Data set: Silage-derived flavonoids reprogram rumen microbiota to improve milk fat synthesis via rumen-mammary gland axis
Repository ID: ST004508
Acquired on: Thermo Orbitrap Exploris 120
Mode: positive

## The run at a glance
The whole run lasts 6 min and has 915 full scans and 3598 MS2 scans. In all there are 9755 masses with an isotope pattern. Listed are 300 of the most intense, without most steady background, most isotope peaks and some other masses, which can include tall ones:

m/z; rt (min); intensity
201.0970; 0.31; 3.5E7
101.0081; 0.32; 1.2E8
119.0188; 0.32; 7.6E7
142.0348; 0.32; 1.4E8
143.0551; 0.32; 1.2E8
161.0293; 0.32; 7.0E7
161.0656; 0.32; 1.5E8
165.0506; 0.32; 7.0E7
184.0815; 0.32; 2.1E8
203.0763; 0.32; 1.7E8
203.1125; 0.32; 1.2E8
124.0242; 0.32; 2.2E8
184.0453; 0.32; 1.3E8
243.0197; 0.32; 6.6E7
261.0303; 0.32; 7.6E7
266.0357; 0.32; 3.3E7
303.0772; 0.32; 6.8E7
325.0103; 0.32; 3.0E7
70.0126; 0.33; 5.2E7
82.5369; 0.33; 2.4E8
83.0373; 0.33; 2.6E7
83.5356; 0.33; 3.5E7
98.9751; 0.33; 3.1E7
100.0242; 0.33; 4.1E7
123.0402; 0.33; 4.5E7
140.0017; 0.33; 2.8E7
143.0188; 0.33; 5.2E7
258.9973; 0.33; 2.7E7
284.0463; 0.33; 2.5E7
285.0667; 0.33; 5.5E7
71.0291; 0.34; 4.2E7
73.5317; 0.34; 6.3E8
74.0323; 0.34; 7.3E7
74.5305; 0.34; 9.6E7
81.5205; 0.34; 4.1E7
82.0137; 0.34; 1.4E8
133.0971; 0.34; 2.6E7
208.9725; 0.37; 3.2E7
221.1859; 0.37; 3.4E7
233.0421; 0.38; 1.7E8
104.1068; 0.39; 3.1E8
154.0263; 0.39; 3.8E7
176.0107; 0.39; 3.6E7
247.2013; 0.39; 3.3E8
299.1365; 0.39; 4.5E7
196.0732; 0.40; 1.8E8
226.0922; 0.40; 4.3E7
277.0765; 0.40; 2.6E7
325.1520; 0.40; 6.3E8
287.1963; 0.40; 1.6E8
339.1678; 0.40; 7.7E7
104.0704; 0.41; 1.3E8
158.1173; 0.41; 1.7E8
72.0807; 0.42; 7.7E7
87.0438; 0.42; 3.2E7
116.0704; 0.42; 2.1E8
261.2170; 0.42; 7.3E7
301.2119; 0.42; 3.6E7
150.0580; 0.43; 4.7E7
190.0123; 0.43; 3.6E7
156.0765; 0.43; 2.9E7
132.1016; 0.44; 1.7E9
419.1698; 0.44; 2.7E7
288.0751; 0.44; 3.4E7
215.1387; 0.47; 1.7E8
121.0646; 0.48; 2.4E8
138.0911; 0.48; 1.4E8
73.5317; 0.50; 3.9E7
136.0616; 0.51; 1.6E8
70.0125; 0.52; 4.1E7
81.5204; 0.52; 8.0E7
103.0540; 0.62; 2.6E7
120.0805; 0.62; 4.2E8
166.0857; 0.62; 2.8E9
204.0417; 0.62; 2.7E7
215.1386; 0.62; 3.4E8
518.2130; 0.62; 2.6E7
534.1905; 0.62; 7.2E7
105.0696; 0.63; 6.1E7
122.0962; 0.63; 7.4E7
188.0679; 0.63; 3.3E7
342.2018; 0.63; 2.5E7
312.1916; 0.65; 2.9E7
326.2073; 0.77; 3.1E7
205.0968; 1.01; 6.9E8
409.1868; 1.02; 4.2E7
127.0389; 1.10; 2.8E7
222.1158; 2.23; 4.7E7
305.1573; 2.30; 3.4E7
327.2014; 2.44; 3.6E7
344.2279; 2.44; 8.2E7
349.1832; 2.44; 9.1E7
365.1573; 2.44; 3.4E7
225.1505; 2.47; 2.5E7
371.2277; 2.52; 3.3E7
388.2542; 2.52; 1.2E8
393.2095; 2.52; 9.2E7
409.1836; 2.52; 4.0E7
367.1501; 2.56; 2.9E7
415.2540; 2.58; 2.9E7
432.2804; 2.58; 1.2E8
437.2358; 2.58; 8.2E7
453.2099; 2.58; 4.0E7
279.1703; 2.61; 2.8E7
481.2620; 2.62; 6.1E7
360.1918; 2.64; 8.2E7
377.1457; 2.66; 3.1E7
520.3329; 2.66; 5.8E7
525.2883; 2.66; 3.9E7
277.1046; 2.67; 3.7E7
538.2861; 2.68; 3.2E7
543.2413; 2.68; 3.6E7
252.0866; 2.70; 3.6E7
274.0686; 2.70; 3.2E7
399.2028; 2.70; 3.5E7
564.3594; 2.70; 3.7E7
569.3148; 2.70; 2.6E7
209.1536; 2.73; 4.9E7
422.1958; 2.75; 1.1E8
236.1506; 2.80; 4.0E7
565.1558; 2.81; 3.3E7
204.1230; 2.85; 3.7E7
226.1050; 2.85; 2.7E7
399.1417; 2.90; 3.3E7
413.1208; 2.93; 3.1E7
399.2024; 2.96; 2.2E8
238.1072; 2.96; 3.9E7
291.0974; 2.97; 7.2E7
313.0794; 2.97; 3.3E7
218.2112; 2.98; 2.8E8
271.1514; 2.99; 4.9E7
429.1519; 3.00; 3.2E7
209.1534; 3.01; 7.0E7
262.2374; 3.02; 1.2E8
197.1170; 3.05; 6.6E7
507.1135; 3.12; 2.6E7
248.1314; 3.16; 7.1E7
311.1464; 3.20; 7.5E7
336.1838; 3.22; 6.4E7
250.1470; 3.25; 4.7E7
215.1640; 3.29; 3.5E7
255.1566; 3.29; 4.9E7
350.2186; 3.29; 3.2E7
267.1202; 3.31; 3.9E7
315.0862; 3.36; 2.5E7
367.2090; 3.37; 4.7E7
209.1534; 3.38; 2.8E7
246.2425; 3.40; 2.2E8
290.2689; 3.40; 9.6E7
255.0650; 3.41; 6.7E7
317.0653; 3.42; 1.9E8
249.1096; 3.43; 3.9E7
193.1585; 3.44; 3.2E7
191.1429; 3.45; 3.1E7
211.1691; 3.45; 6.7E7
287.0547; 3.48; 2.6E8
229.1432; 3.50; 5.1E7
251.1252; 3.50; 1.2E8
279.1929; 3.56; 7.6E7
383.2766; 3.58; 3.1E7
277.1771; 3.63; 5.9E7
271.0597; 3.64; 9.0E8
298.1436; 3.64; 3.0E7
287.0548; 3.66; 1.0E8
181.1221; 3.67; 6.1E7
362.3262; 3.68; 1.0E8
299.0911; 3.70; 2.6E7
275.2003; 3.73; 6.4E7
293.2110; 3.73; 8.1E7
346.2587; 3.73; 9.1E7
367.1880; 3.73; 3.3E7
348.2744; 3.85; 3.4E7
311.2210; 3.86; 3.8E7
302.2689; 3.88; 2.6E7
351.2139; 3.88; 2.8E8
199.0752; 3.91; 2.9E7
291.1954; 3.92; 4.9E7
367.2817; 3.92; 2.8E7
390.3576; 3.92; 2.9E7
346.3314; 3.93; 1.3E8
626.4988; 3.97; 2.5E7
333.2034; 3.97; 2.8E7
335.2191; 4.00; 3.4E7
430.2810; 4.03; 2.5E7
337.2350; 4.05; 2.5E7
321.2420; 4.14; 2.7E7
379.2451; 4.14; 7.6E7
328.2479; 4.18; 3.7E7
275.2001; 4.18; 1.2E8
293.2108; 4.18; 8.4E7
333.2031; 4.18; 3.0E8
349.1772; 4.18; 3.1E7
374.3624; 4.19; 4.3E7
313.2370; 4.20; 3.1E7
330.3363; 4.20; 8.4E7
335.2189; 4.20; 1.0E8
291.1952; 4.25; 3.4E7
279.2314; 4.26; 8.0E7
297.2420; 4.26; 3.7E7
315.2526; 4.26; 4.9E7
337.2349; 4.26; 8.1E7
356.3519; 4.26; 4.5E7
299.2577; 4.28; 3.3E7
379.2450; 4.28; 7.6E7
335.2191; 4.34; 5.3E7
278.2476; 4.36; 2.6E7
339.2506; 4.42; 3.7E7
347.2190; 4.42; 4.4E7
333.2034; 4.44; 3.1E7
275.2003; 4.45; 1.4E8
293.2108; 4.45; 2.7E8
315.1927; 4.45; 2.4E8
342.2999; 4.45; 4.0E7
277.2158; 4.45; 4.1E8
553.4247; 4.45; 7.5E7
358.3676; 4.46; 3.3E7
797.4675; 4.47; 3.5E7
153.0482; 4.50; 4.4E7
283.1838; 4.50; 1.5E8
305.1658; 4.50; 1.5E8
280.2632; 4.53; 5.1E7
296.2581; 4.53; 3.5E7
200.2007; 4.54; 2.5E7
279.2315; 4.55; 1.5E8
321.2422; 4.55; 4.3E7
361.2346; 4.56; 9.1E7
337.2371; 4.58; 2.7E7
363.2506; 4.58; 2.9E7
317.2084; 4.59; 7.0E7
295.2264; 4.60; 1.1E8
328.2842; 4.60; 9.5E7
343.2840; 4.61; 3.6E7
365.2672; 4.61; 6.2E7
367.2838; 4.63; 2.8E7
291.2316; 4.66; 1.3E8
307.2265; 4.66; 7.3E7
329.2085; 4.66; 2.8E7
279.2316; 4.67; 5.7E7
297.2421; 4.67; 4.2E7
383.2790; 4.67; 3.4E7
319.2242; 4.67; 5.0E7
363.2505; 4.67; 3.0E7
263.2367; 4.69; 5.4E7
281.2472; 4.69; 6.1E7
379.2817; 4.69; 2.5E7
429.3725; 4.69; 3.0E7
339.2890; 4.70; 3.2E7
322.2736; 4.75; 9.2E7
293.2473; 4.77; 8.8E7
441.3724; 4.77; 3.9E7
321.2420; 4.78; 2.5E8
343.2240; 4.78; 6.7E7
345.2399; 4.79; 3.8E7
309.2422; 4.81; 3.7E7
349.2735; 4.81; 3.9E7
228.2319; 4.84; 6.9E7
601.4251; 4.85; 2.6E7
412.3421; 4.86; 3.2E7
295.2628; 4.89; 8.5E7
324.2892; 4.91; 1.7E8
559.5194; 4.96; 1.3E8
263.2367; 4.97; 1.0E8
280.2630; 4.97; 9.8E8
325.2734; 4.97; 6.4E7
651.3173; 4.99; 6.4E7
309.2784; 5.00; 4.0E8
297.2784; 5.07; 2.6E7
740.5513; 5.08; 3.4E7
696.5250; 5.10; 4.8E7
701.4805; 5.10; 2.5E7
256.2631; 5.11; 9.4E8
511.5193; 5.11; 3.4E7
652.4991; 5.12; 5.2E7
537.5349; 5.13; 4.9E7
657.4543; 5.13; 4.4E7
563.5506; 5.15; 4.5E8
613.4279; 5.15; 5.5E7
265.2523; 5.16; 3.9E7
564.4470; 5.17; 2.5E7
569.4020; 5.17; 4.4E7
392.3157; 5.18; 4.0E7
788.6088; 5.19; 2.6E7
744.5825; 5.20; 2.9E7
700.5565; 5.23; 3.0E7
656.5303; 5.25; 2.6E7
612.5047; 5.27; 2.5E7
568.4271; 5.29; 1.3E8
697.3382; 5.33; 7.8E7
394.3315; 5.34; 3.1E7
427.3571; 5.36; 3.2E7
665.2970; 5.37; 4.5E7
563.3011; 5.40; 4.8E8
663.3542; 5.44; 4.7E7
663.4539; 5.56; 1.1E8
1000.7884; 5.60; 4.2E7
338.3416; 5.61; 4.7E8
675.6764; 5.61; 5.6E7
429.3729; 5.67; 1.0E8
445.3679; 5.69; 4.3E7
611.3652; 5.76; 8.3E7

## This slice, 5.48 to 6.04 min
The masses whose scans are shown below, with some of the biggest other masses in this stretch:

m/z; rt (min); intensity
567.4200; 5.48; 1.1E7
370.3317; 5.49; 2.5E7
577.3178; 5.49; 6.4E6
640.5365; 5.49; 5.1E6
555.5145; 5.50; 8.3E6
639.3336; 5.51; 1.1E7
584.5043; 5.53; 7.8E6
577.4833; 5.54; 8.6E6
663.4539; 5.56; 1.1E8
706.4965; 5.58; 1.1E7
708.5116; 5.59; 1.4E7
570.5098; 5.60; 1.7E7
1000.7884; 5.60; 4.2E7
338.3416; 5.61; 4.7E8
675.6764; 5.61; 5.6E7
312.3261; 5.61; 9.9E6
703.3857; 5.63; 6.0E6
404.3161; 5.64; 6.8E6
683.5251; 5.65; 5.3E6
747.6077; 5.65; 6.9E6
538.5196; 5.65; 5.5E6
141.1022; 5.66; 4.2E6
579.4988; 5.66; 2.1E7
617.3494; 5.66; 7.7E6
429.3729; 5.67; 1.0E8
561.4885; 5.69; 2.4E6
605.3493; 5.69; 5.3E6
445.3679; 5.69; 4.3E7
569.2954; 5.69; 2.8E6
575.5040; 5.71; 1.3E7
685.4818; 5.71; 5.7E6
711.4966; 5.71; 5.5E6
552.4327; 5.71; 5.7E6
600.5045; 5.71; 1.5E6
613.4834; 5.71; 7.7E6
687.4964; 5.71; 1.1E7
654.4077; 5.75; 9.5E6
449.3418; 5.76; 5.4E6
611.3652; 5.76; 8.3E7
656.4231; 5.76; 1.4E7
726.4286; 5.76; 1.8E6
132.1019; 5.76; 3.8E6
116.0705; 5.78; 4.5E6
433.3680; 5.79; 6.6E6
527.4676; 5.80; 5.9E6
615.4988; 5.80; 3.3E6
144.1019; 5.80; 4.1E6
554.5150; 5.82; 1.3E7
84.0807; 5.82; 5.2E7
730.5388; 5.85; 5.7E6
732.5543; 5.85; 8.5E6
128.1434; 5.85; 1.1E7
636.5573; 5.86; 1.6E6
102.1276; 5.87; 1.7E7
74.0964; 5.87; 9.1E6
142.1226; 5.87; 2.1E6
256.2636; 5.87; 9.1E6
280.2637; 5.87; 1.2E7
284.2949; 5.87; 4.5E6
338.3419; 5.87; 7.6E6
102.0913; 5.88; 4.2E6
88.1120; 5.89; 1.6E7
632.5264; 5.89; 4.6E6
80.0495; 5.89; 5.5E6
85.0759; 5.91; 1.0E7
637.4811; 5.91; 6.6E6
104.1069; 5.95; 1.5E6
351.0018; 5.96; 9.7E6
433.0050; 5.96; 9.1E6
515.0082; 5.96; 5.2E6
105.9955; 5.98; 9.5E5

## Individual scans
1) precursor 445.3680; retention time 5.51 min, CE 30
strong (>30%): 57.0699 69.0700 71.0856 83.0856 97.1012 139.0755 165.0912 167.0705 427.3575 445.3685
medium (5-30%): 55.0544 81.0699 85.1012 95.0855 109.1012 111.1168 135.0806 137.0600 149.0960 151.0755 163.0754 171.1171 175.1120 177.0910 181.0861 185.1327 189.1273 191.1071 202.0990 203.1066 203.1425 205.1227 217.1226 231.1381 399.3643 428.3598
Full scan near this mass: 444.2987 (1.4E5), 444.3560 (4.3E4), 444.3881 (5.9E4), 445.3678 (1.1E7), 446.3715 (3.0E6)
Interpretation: Ion formula C29H49O3+; adduct and structure open. A better scan would help confirm this. Estimated probability 0.92.
Annotated peaks: 55.0544 = C4H7+ | 57.0699 = C4H9+ | 69.0700 = C5H9+ | 71.0856 = C5H11+ | 81.0699 = C6H9+ | 83.0856 = C6H11+ | 85.1012 = C6H13+ | 95.0855 = C7H11+ | 97.1012 = C7H13+ | 109.1012 = C8H13+ | 111.1168 = C8H15+ | 135.0806 = C9H11O+ | 137.0600 = C8H9O2+ | 139.0755 = C8H11O2+ | 149.0960 = C10H13O+ | 151.0755 = C9H11O2+ | 163.0754 = C10H11O2+ | 165.0912 = C10H13O2+ | 167.0705 = C9H11O3+ | 171.1171 = C13H15+ | 175.1120 = C12H15O+ | 177.0910 = C11H13O2+ | 181.0861 = C10H13O3+ | 185.1327 = C14H17+ | 189.1273 = C13H17O+ | 191.1071 = C12H15O2+ | 202.0990 = C13H14O2+• | 203.1066 = C13H15O2+ | 203.1425 = C14H19O+ | 205.1227 = C13H17O2+ | 217.1226 = C14H17O2+ | 231.1381 = C15H19O2+ | 427.3575 = C29H47O2+ loss of H2O | 445.3685 = C29H49O3+ precursor

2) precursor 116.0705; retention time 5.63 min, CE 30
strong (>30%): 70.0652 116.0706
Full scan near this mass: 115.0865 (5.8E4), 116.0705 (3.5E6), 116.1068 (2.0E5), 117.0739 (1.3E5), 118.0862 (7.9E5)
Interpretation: Likely formula C5H9NO2 ([M+H]+, ion C5H10NO2+). Estimated probability 0.77. Likely class: Carboxylic acids and derivatives.
Annotated peaks: 70.0652 = C4H8N+ loss of CH2O2 | 116.0706 = C5H10NO2+ precursor
Candidates for C5H9NO2 [M+H]+, with the chance of each: Proline, O=C(O)C1CCCN1 0.34 | 2-amino-3-methylbut-3-enoic acid, C=C(C)C(N)C(=O)O 0.03 | none of these 0.63

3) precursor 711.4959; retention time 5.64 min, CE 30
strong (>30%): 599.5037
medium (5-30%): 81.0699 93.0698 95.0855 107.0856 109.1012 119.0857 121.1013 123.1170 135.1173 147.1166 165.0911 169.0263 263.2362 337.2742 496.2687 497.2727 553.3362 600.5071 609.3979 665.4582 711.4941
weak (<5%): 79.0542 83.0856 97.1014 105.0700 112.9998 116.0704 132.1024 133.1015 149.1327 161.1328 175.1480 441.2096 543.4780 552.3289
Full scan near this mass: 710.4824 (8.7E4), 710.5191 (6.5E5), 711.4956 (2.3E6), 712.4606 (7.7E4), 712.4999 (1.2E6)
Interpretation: Tentatively CCCCCC=CCC=CCCCCCCCC(=O)OCC(COP(=O)(O)OC)OC(=O)CCCCCCCC=CCC=CCCCCC or a related isomer (C40H71O8P, [M+H]+). Estimated probability 0.55.
Annotated peaks: 81.0699 = C6H9+ | 83.0856 = C6H11+ | 93.0698 = C7H9+ | 95.0855 = C7H11+ | 97.1014 = C7H13+ | 105.0700 = C8H9+ | 107.0856 = C8H11+ | 109.1012 = C8H13+ | 119.0857 = C9H11+ | 121.1013 = C9H13+ | 123.1170 = C9H15+ | 133.1015 = C10H13+ | 135.1173 = C10H15+ | 147.1166 = C11H15+ | 149.1327 = C11H17+ | 165.0911 = C10H13O2+ | 169.0263 = C4H10O5P+ | 263.2362 = C18H31O+ | 337.2742 = C21H37O3+ | 599.5037 = C39H67O4+ | 711.4941 = C40H72O8P+ precursor

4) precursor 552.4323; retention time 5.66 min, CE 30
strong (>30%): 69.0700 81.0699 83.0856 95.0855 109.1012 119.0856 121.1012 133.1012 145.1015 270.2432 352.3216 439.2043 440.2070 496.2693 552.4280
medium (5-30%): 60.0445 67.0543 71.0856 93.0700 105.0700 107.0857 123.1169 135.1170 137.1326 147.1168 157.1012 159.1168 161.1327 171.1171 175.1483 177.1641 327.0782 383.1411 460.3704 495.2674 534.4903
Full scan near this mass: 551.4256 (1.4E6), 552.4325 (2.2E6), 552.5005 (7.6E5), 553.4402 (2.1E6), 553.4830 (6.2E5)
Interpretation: Small ions: 171.1171 C13H15+, 161.1327 C12H17+, 159.1168 C12H15+, 157.1012 C12H13+, 147.1168 C11H15+, 145.1015 C11H13+, 137.1326 C10H17+, 135.1170 C10H15+, 133.1012 C10H13+, 123.1169 C9H15+, 121.1012 C9H13+, 119.0856 C9H11+, 109.1012 C8H13+, 107.0857 C8H11+, 105.0700 C8H9+, 95.0855 C7H11+, 93.0700 C7H9+, 83.0856 C6H11+, 81.0699 C6H9+, 71.0856 C5H11+, 69.0700 C5H9+, 67.0543 C5H7+, 60.0445 C2H6NO+.

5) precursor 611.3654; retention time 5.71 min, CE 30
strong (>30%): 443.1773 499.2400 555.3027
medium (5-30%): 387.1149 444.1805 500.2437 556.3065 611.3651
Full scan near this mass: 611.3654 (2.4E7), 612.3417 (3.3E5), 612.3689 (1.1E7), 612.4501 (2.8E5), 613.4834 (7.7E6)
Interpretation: Best ion formula, uncertain: C40H52O3P+. Estimated probability 0.66. Likely class: Benzene and substituted derivatives.
Annotated peaks: 387.1149 = C24H20O3P+ | 443.1773 = C28H28O3P+ | 499.2400 = C32H36O3P+ | 555.3027 = C36H44O3P+ loss of C4H8 | 611.3651 = C40H52O3P+ precursor
Candidates for C40H51O3P [M+H]+, with the chance of each: CC(C)(C)c1ccc(OP(Oc2ccc(-c3ccccc3)cc2)Oc2ccc(C(C)(C)C)cc2C(C)(C)C)c(C(C)(C)C)c1 (in silico) 0.10 | none of these 0.90

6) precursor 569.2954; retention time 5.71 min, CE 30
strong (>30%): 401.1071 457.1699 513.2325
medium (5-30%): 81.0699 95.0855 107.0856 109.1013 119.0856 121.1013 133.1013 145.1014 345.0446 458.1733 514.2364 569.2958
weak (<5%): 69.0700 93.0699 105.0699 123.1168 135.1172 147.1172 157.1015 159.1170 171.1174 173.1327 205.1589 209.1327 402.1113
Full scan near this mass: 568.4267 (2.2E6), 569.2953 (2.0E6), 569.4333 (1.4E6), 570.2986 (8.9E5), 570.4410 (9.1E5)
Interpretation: Formula candidates: C29H45O11+, score 0.59. Assuming C29H45O11+: assigned product ions: 513.2325 C25H37O11+, 457.1699 C21H29O11+, 401.1071 C17H21O11+, 345.0446 C13H13O11+, 205.1589 C14H21O+, 159.1170 C12H15+, 157.1015 C12H13+, 147.1172 C11H15+, 145.1014 C11H13+, 133.1013 C10H13+, 123.1168 C9H15+, 121.1013 C9H13+, 119.0856 C9H11+, 109.1013 C8H13+, 107.0856 C8H11+, 105.0699 C8H9+, 95.0855 C7H11+, 93.0699 C7H9+, 81.0699 C6H9+. Precursor loses C4H8 to 513.2325. The spectrum may be mixed.

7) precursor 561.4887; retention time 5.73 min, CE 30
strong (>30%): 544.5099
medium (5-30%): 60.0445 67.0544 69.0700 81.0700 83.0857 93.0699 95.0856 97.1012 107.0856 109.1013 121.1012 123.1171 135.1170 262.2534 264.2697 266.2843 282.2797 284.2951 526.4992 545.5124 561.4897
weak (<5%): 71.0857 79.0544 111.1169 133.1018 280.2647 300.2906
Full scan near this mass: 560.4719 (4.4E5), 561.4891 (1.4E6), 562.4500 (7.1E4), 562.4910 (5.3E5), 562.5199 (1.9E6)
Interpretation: Ion formula C36H65O4+; adduct and structure open. A better scan would help confirm this. Some main peaks are unassigned, so the spectrum may be mixed.

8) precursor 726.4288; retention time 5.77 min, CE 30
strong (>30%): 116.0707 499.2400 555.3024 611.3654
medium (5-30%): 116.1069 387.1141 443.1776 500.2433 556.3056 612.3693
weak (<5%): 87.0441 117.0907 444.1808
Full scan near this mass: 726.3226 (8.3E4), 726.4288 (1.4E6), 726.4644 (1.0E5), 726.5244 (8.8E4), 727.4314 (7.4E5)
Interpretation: Small ions: 116.1069 C6H14NO+, 116.0707 C5H10NO2+.

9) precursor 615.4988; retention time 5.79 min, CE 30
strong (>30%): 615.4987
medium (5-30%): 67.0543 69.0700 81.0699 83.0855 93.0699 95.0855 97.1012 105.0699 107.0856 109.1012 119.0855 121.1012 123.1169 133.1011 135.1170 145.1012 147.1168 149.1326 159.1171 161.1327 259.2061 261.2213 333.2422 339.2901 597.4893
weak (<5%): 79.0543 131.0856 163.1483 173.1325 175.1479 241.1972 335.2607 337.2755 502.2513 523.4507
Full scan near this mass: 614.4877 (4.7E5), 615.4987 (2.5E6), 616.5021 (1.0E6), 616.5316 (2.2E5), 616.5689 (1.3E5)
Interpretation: Best ion formula, uncertain: C39H67O5+. Estimated probability 0.56.
Annotated peaks: 67.0543 = C5H7+ | 69.0700 = C5H9+ | 79.0543 = C6H7+ | 81.0699 = C6H9+ | 83.0855 = C6H11+ | 93.0699 = C7H9+ | 95.0855 = C7H11+ | 97.1012 = C7H13+ | 105.0699 = C8H9+ | 107.0856 = C8H11+ | 109.1012 = C8H13+ | 119.0855 = C9H11+ | 121.1012 = C9H13+ | 123.1169 = C9H15+ | 131.0856 = C10H11+ | 133.1011 = C10H13+ | 135.1170 = C10H15+ | 145.1012 = C11H13+ | 147.1168 = C11H15+ | 149.1326 = C11H17+ | 159.1171 = C12H15+ | 161.1327 = C12H17+ | 163.1483 = C12H19+ | 173.1325 = C13H17+ | 175.1479 = C13H19+ | 259.2061 = C18H27O+ | 261.2213 = C18H29O+ | 333.2422 = C21H33O3+ | 339.2901 = C21H39O3+ | 523.4507 = C36H59O2+ loss of C3H8O3 | 597.4893 = C39H65O4+ loss of H2O | 615.4987 = C39H67O5+ precursor

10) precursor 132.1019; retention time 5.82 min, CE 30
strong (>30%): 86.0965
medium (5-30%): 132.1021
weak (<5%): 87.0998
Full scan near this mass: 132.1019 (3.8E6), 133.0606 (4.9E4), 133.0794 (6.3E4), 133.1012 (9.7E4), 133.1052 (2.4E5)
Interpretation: [M+H]+ of C6H13NO2; probably Leucine, CC(C)CC(N)C(=O)O or a near isomer. Estimated probability 0.81. Likely class: Carboxylic acids and derivatives.
Annotated peaks: 86.0965 = C5H12N+ loss of CH2O2 | 132.1021 = C6H14NO2+ precursor

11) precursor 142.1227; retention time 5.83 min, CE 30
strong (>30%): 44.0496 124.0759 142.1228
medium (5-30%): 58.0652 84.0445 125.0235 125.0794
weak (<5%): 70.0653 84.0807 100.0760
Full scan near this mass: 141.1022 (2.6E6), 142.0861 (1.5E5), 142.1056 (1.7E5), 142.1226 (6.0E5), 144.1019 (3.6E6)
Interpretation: Likely formula C8H15NO ([M+H]+, ion C8H16NO+).

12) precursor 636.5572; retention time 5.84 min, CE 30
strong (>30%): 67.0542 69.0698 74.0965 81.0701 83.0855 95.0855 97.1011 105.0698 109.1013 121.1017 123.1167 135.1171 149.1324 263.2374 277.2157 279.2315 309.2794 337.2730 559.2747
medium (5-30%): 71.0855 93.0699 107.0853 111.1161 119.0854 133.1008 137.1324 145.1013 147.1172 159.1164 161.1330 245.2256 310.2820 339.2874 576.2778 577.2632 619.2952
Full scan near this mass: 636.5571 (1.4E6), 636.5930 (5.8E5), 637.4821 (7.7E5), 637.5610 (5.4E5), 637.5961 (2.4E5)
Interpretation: Best ion formula, uncertain: C39H74NO5+. Estimated probability 0.58.
Annotated peaks: 67.0542 = C5H7+ | 69.0698 = C5H9+ | 71.0855 = C5H11+ | 81.0701 = C6H9+ | 83.0855 = C6H11+ | 93.0699 = C7H9+ | 95.0855 = C7H11+ | 97.1011 = C7H13+ | 105.0698 = C8H9+ | 107.0853 = C8H11+ | 109.1013 = C8H13+ | 111.1161 = C8H15+ | 119.0854 = C9H11+ | 121.1017 = C9H13+ | 123.1167 = C9H15+ | 133.1008 = C10H13+ | 135.1171 = C10H15+ | 137.1324 = C10H17+ | 145.1013 = C11H13+ | 147.1172 = C11H15+ | 149.1324 = C11H17+ | 159.1164 = C12H15+ | 161.1330 = C12H17+ | 245.2256 = C18H29+ | 263.2374 = C18H31O+ | 277.2157 = C18H29O2+ | 279.2315 = C18H31O2+ | 309.2794 = C20H37O2+ | 337.2730 = C21H37O3+

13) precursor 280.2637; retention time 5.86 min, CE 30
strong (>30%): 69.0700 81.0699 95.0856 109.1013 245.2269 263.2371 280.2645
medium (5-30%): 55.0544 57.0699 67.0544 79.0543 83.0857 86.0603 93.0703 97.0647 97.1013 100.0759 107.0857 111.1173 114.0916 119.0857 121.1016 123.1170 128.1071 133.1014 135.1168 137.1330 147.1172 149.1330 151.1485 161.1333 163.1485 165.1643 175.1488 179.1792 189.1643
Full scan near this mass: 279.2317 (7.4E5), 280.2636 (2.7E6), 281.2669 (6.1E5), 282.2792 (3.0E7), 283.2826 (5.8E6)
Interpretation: Ion formula C18H34NO+; adduct and structure open. Estimated probability 1.00. Likely class: Fatty Acyls.
Annotated peaks: 55.0544 = C4H7+ | 57.0699 = C4H9+ | 67.0544 = C5H7+ | 69.0700 = C5H9+ | 79.0543 = C6H7+ | 81.0699 = C6H9+ | 83.0857 = C6H11+ | 86.0603 = C4H8NO+ | 93.0703 = C7H9+ | 95.0856 = C7H11+ | 97.0647 = C6H9O+ | 97.1013 = C7H13+ | 100.0759 = C5H10NO+ | 107.0857 = C8H11+ | 109.1013 = C8H13+ | 111.1173 = C8H15+ | 114.0916 = C6H12NO+ | 119.0857 = C9H11+ | 121.1016 = C9H13+ | 123.1170 = C9H15+ | 128.1071 = C7H14NO+ | 133.1014 = C10H13+ | 135.1168 = C10H15+ | 137.1330 = C10H17+ | 147.1172 = C11H15+ | 149.1330 = C11H17+ | 151.1485 = C11H19+ | 163.1485 = C12H19+ | 165.1643 = C12H21+ | 179.1792 = C13H23+ | 245.2269 = C18H29+ loss of H2O + NH3 | 263.2371 = C18H31O+ loss of NH3 | 280.2645 = C18H34NO+ precursor

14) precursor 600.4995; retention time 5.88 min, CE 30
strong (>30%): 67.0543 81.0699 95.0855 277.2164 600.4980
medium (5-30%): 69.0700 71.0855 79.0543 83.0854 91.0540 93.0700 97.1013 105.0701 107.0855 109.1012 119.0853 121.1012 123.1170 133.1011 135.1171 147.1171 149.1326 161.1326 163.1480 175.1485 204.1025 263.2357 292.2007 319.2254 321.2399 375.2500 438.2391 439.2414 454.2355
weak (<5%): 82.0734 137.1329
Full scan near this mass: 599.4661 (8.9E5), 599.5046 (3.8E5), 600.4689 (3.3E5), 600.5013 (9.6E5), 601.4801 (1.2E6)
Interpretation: Small ions: 163.1480 C12H19+, 161.1326 C12H17+, 149.1326 C11H17+, 147.1171 C11H15+, 137.1329 C10H17+, 135.1171 C10H15+, 133.1011 C10H13+, 123.1170 C9H15+, 121.1012 C9H13+, 119.0853 C9H11+, 109.1012 C8H13+, 107.0855 C8H11+, 105.0701 C8H9+, 97.1013 C7H13+, 95.0855 C7H11+, 93.0700 C7H9+, 91.0540 C7H7+, 83.0854 C6H11+, 81.0699 C6H9+, 79.0543 C6H7+, 71.0855 C5H11+, 69.0700 C5H9+, 67.0543 C5H7+.

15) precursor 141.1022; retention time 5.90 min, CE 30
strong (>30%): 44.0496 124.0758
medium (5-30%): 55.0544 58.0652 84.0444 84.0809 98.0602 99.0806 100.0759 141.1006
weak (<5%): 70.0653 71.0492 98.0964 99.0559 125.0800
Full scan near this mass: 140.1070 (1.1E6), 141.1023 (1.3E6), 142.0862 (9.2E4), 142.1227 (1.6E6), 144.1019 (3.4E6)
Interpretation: Ion formula C7H13N2O+; adduct and structure open. Estimated probability 1.00.
Annotated peaks: 44.0496 = C2H6N+ loss of C5H7NO | 55.0544 = C4H7+ loss of C3H6N2O | 58.0652 = C3H8N+ loss of C4H5NO | 71.0492 = C4H7O+ loss of C3H6N2 | 84.0444 = C4H6NO+ loss of C3H7N | 84.0809 = C5H10N+ loss of C2H3NO | 98.0602 = C5H8NO+ loss of C2H5N | 99.0806 = C6H11O+ loss of CH2N2 | 100.0759 = C5H10NO+ loss of C2H3N | 124.0758 = C7H10NO+ loss of NH3 | 141.1006 = C7H13N2O+ precursor

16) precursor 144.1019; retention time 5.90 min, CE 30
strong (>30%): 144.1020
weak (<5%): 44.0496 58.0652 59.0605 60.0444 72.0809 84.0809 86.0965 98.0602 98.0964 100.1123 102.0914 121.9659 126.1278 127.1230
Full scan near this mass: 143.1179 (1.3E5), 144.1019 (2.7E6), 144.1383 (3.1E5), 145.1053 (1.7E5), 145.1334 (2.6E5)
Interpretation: Ion formula C7H14NO2+; adduct and structure open. Estimated probability 1.00.
Annotated peaks: 44.0496 = C2H6N+ | 58.0652 = C3H8N+ loss of C4H6O2 | 60.0444 = C2H6NO+ loss of C5H8O | 72.0809 = C4H10N+ loss of C3H4O2 | 84.0809 = C5H10N+ loss of C2H4O2 | 86.0965 = C5H12N+ loss of C2H2O2 | 98.0602 = C5H8NO+ loss of C2H6O | 98.0964 = C6H12N+ loss of CH2O2 | 100.1123 = C6H14N+ loss of CO2 | 102.0914 = C5H12NO+ loss of C2H2O | 144.1020 = C7H14NO2+ precursor

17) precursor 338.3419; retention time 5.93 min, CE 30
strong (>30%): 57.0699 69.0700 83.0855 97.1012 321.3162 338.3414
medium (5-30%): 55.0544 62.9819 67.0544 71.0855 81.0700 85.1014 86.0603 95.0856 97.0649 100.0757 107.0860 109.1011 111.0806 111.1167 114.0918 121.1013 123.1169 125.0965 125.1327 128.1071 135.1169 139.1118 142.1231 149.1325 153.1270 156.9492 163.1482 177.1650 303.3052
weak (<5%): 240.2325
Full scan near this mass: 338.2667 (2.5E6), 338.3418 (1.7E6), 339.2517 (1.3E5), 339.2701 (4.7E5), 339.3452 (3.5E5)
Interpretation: FA 22:1 amide, C22H43NO, [M+H]+ (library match). Class: fatty acid amide.
Annotated peaks: 55.0544 = C4H7+ | 57.0699 = C4H9+ | 67.0544 = C5H7+ | 69.0700 = C5H9+ | 71.0855 = C5H11+ | 81.0700 = C6H9+ | 83.0855 = C6H11+ | 85.1014 = C6H13+ | 86.0603 = C4H8NO+ | 95.0856 = C7H11+ | 97.0649 = C6H9O+ | 97.1012 = C7H13+ | 100.0757 = C5H10NO+ | 107.0860 = C8H11+ | 109.1011 = C8H13+ | 111.0806 = C7H11O+ | 111.1167 = C8H15+ | 114.0918 = C6H12NO+ | 121.1013 = C9H13+ | 123.1169 = C9H15+ | 125.0965 = C8H13O+ | 125.1327 = C9H17+ | 128.1071 = C7H14NO+ | 135.1169 = C10H15+ | 139.1118 = C9H15O+ | 142.1231 = C8H16NO+ | 149.1325 = C11H17+ | 163.1482 = C12H19+ | 240.2325 = C15H30NO+ loss of C7H14 | 303.3052 = C22H39+ loss of H2O + NH3 | 321.3162 = C22H41O+ loss of NH3 | 338.3414 = C22H44NO+ precursor

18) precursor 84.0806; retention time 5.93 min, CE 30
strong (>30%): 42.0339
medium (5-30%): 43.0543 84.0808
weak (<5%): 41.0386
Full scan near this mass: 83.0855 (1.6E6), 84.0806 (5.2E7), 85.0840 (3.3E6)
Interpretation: Ion formula C5H10N+; adduct and structure open. Estimated probability 0.99. Likely class: Organonitrogen compounds.
Annotated peaks: 42.0339 = C2H4N+ loss of C3H6 | 43.0543 = C3H7+ loss of C2H3N | 84.0808 = C5H10N+ precursor

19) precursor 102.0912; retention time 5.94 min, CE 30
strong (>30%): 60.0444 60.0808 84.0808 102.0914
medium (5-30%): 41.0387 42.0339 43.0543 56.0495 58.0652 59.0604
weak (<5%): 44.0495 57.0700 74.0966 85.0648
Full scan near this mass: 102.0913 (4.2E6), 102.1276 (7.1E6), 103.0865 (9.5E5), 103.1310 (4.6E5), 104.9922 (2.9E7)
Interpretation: Ion formula C5H12NO+; adduct and structure open. Estimated probability 1.00.
Annotated peaks: 41.0387 = C3H5+ loss of C2H7NO | 42.0339 = C2H4N+ loss of C3H8O | 43.0543 = C3H7+ loss of C2H5NO | 56.0495 = C3H6N+ loss of C2H6O | 57.0700 = C4H9+ loss of CH3NO | 58.0652 = C3H8N+ loss of C2H4O | 60.0444 = C2H6NO+ loss of C3H6 | 60.0808 = C3H10N+ loss of C2H2O | 84.0808 = C5H10N+ loss of H2O | 85.0648 = C5H9O+ loss of NH3 | 102.0914 = C5H12NO+ precursor

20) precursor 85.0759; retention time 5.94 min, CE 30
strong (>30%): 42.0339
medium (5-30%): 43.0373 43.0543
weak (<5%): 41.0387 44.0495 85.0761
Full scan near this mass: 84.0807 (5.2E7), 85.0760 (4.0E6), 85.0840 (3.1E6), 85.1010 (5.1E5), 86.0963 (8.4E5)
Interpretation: Likely formula C4H8N2 ([M+H]+, ion C4H9N2+). Estimated probability 0.92.
Annotated peaks: 42.0339 = C2H4N+ loss of C2H5N | 43.0543 = C3H7+ loss of CH2N2 | 44.0495 = C2H6N+ loss of C2H3N | 85.0761 = C4H9N2+ precursor

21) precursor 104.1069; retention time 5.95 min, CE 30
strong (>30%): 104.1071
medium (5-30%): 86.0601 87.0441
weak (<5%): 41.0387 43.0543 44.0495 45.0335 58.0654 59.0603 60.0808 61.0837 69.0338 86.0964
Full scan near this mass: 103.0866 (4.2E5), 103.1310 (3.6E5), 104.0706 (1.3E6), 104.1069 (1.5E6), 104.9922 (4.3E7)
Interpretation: Best ion formula, uncertain: C5H14NO+. This spectrum alone may not be enough to confirm it. The spectrum may be mixed.

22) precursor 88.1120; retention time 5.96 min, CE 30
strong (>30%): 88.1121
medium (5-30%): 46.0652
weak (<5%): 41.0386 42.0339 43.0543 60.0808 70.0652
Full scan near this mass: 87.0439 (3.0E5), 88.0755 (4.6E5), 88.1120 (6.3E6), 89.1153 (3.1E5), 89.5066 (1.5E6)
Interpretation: Best ion formula, uncertain: C5H14N+. Estimated probability 0.89. Likely class: Organonitrogen compounds.
Annotated peaks: 41.0386 = C3H5+ | 43.0543 = C3H7+ loss of C2H7N | 46.0652 = C2H8N+ loss of C3H6 | 60.0808 = C3H10N+ loss of C2H4 | 88.1121 = C5H14N+ precursor

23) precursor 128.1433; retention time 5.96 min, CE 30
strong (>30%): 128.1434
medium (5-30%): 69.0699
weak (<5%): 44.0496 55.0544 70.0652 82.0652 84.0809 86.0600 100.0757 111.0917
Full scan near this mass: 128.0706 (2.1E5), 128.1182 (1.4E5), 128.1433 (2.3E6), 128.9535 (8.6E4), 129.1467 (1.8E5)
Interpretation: Likely formula C8H17N ([M+H]+, ion C8H18N+). Estimated probability 0.91.
Annotated peaks: 44.0496 = C2H6N+ loss of C6H12 | 55.0544 = C4H7+ loss of C4H11N | 69.0699 = C5H9+ loss of C3H9N | 70.0652 = C4H8N+ loss of C4H10 | 84.0809 = C5H10N+ loss of C3H8 | 128.1434 = C8H18N+ precursor

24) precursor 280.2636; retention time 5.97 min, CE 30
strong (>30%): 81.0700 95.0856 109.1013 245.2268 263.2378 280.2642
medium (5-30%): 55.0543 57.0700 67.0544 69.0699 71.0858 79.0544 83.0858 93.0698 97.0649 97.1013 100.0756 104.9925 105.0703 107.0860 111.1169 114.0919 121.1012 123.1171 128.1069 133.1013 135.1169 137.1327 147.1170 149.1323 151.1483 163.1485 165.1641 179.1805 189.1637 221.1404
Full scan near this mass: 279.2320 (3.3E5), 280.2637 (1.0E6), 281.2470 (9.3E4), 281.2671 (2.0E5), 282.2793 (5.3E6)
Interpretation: Ion formula C18H34NO+; adduct and structure open. Estimated probability 1.00. Likely class: Fatty Acyls.
Annotated peaks: 55.0543 = C4H7+ | 57.0700 = C4H9+ | 67.0544 = C5H7+ | 69.0699 = C5H9+ | 71.0858 = C5H11+ | 79.0544 = C6H7+ | 81.0700 = C6H9+ | 83.0858 = C6H11+ | 93.0698 = C7H9+ | 95.0856 = C7H11+ | 97.0649 = C6H9O+ | 97.1013 = C7H13+ | 100.0756 = C5H10NO+ | 105.0703 = C8H9+ | 107.0860 = C8H11+ | 109.1013 = C8H13+ | 111.1169 = C8H15+ | 114.0919 = C6H12NO+ | 121.1012 = C9H13+ | 123.1171 = C9H15+ | 128.1069 = C7H14NO+ | 133.1013 = C10H13+ | 135.1169 = C10H15+ | 137.1327 = C10H17+ | 147.1170 = C11H15+ | 149.1323 = C11H17+ | 151.1483 = C11H19+ | 163.1485 = C12H19+ | 165.1641 = C12H21+ | 245.2268 = C18H29+ loss of H2O + NH3 | 263.2378 = C18H31O+ loss of NH3 | 280.2642 = C18H34NO+ precursor

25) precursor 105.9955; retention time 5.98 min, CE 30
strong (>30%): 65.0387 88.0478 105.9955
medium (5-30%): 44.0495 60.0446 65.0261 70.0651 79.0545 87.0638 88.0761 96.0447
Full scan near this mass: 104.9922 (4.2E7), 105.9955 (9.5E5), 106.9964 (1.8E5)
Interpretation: No confident match or formula.

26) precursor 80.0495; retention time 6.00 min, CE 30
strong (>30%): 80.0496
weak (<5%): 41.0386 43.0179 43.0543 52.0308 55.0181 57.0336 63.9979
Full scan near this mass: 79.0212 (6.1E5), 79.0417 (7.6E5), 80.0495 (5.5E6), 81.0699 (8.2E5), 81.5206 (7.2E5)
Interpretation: Best ion formula, uncertain: C5H6N+.

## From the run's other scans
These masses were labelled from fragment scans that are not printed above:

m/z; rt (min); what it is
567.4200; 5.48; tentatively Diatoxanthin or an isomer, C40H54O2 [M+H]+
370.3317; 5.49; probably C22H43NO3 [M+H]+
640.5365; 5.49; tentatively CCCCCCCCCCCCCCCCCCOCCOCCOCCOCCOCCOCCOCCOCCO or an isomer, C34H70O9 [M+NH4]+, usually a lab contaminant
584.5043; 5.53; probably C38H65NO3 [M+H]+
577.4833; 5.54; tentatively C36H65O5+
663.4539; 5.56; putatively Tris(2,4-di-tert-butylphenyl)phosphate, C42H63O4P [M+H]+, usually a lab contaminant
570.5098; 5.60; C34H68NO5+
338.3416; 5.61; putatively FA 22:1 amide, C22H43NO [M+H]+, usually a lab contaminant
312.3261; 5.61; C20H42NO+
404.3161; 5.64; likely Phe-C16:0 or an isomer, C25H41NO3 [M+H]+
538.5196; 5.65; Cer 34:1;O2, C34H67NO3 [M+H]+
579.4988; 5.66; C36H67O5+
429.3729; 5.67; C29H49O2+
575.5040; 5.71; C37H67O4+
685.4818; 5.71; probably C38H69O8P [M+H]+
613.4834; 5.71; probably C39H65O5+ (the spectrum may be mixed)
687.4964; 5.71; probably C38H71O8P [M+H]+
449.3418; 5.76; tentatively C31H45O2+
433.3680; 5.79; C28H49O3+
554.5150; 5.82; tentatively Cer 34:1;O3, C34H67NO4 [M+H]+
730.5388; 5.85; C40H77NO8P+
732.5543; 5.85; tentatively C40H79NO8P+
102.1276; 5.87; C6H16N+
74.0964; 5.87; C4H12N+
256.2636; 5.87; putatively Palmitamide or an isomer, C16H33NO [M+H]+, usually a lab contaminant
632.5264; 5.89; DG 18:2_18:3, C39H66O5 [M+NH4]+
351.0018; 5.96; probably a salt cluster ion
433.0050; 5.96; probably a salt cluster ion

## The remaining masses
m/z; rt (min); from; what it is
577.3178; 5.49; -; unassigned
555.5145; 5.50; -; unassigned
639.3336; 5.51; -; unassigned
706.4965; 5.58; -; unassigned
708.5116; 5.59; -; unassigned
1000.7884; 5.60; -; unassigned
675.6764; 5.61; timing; probably [2M+H]+ of the molecule that gives 338.3416 (putatively FA 22:1 amide), usually a lab contaminant
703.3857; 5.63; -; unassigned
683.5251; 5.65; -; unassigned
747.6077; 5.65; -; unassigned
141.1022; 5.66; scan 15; C7H13N2O+
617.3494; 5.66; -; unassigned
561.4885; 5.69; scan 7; probably C36H65O4+ (the spectrum may be mixed)
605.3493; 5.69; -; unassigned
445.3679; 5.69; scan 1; probably C29H49O3+
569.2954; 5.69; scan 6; unassigned
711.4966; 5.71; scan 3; tentatively CCCCCC=CCC=CCCCCCCCC(=O)OCC(COP(=O)(O)OC)OC(=O)CCCCCCCC=CCC=CCCCCC or an isomer, C40H71O8P [M+H]+
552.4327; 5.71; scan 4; unassigned
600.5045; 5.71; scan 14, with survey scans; probably an isotope peak of 599.5032
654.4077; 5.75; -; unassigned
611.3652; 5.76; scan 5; tentatively C40H52O3P+
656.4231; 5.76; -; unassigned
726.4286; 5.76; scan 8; unassigned
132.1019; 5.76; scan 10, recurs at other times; likely Leucine or an isomer, C6H13NO2 [M+H]+ (perhaps background, or a peak's tail)
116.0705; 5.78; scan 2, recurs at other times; probably C5H9NO2 [M+H]+ (perhaps background, or a peak's tail)
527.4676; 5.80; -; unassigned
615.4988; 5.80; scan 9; tentatively C39H67O5+
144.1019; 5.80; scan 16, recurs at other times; C7H14NO2+ (perhaps background, or a peak's tail)
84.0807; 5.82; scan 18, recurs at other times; C5H10N+ (perhaps background, or a peak's tail)
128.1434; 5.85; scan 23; probably C8H17N [M+H]+
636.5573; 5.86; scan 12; tentatively C39H74NO5+
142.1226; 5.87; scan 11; probably C8H15NO [M+H]+
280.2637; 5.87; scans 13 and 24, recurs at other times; C18H34NO+ (perhaps background, or a peak's tail)
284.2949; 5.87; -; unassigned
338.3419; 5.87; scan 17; putatively FA 22:1 amide, C22H43NO [M+H]+, usually a lab contaminant
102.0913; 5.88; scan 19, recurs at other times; C5H12NO+ (perhaps background, or a peak's tail)
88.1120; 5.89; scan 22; tentatively C5H14N+
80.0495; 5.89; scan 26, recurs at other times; tentatively C5H6N+ (perhaps background, or a peak's tail)
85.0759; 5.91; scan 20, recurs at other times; probably C4H8N2 [M+H]+ (perhaps background, or a peak's tail)
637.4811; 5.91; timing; probably [M+Na]+ of the molecule that gives 632.5264 (DG 18:2_18:3)
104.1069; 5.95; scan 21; tentatively C5H14NO+ (the spectrum may be mixed)
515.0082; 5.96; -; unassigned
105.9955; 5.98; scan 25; unassigned

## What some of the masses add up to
- At 5.61 min, 2 masses probably come from one molecule, putatively FA 22:1 amide (C22H43NO), usually a lab contaminant: 338.3416 [M+H]+ and 675.6764 [2M+H]+.
- At 5.89 min, 2 masses probably come from one molecule, DG 18:2_18:3 (C39H66O5): 632.5264 [M+NH4]+ and 637.4811 [M+Na]+.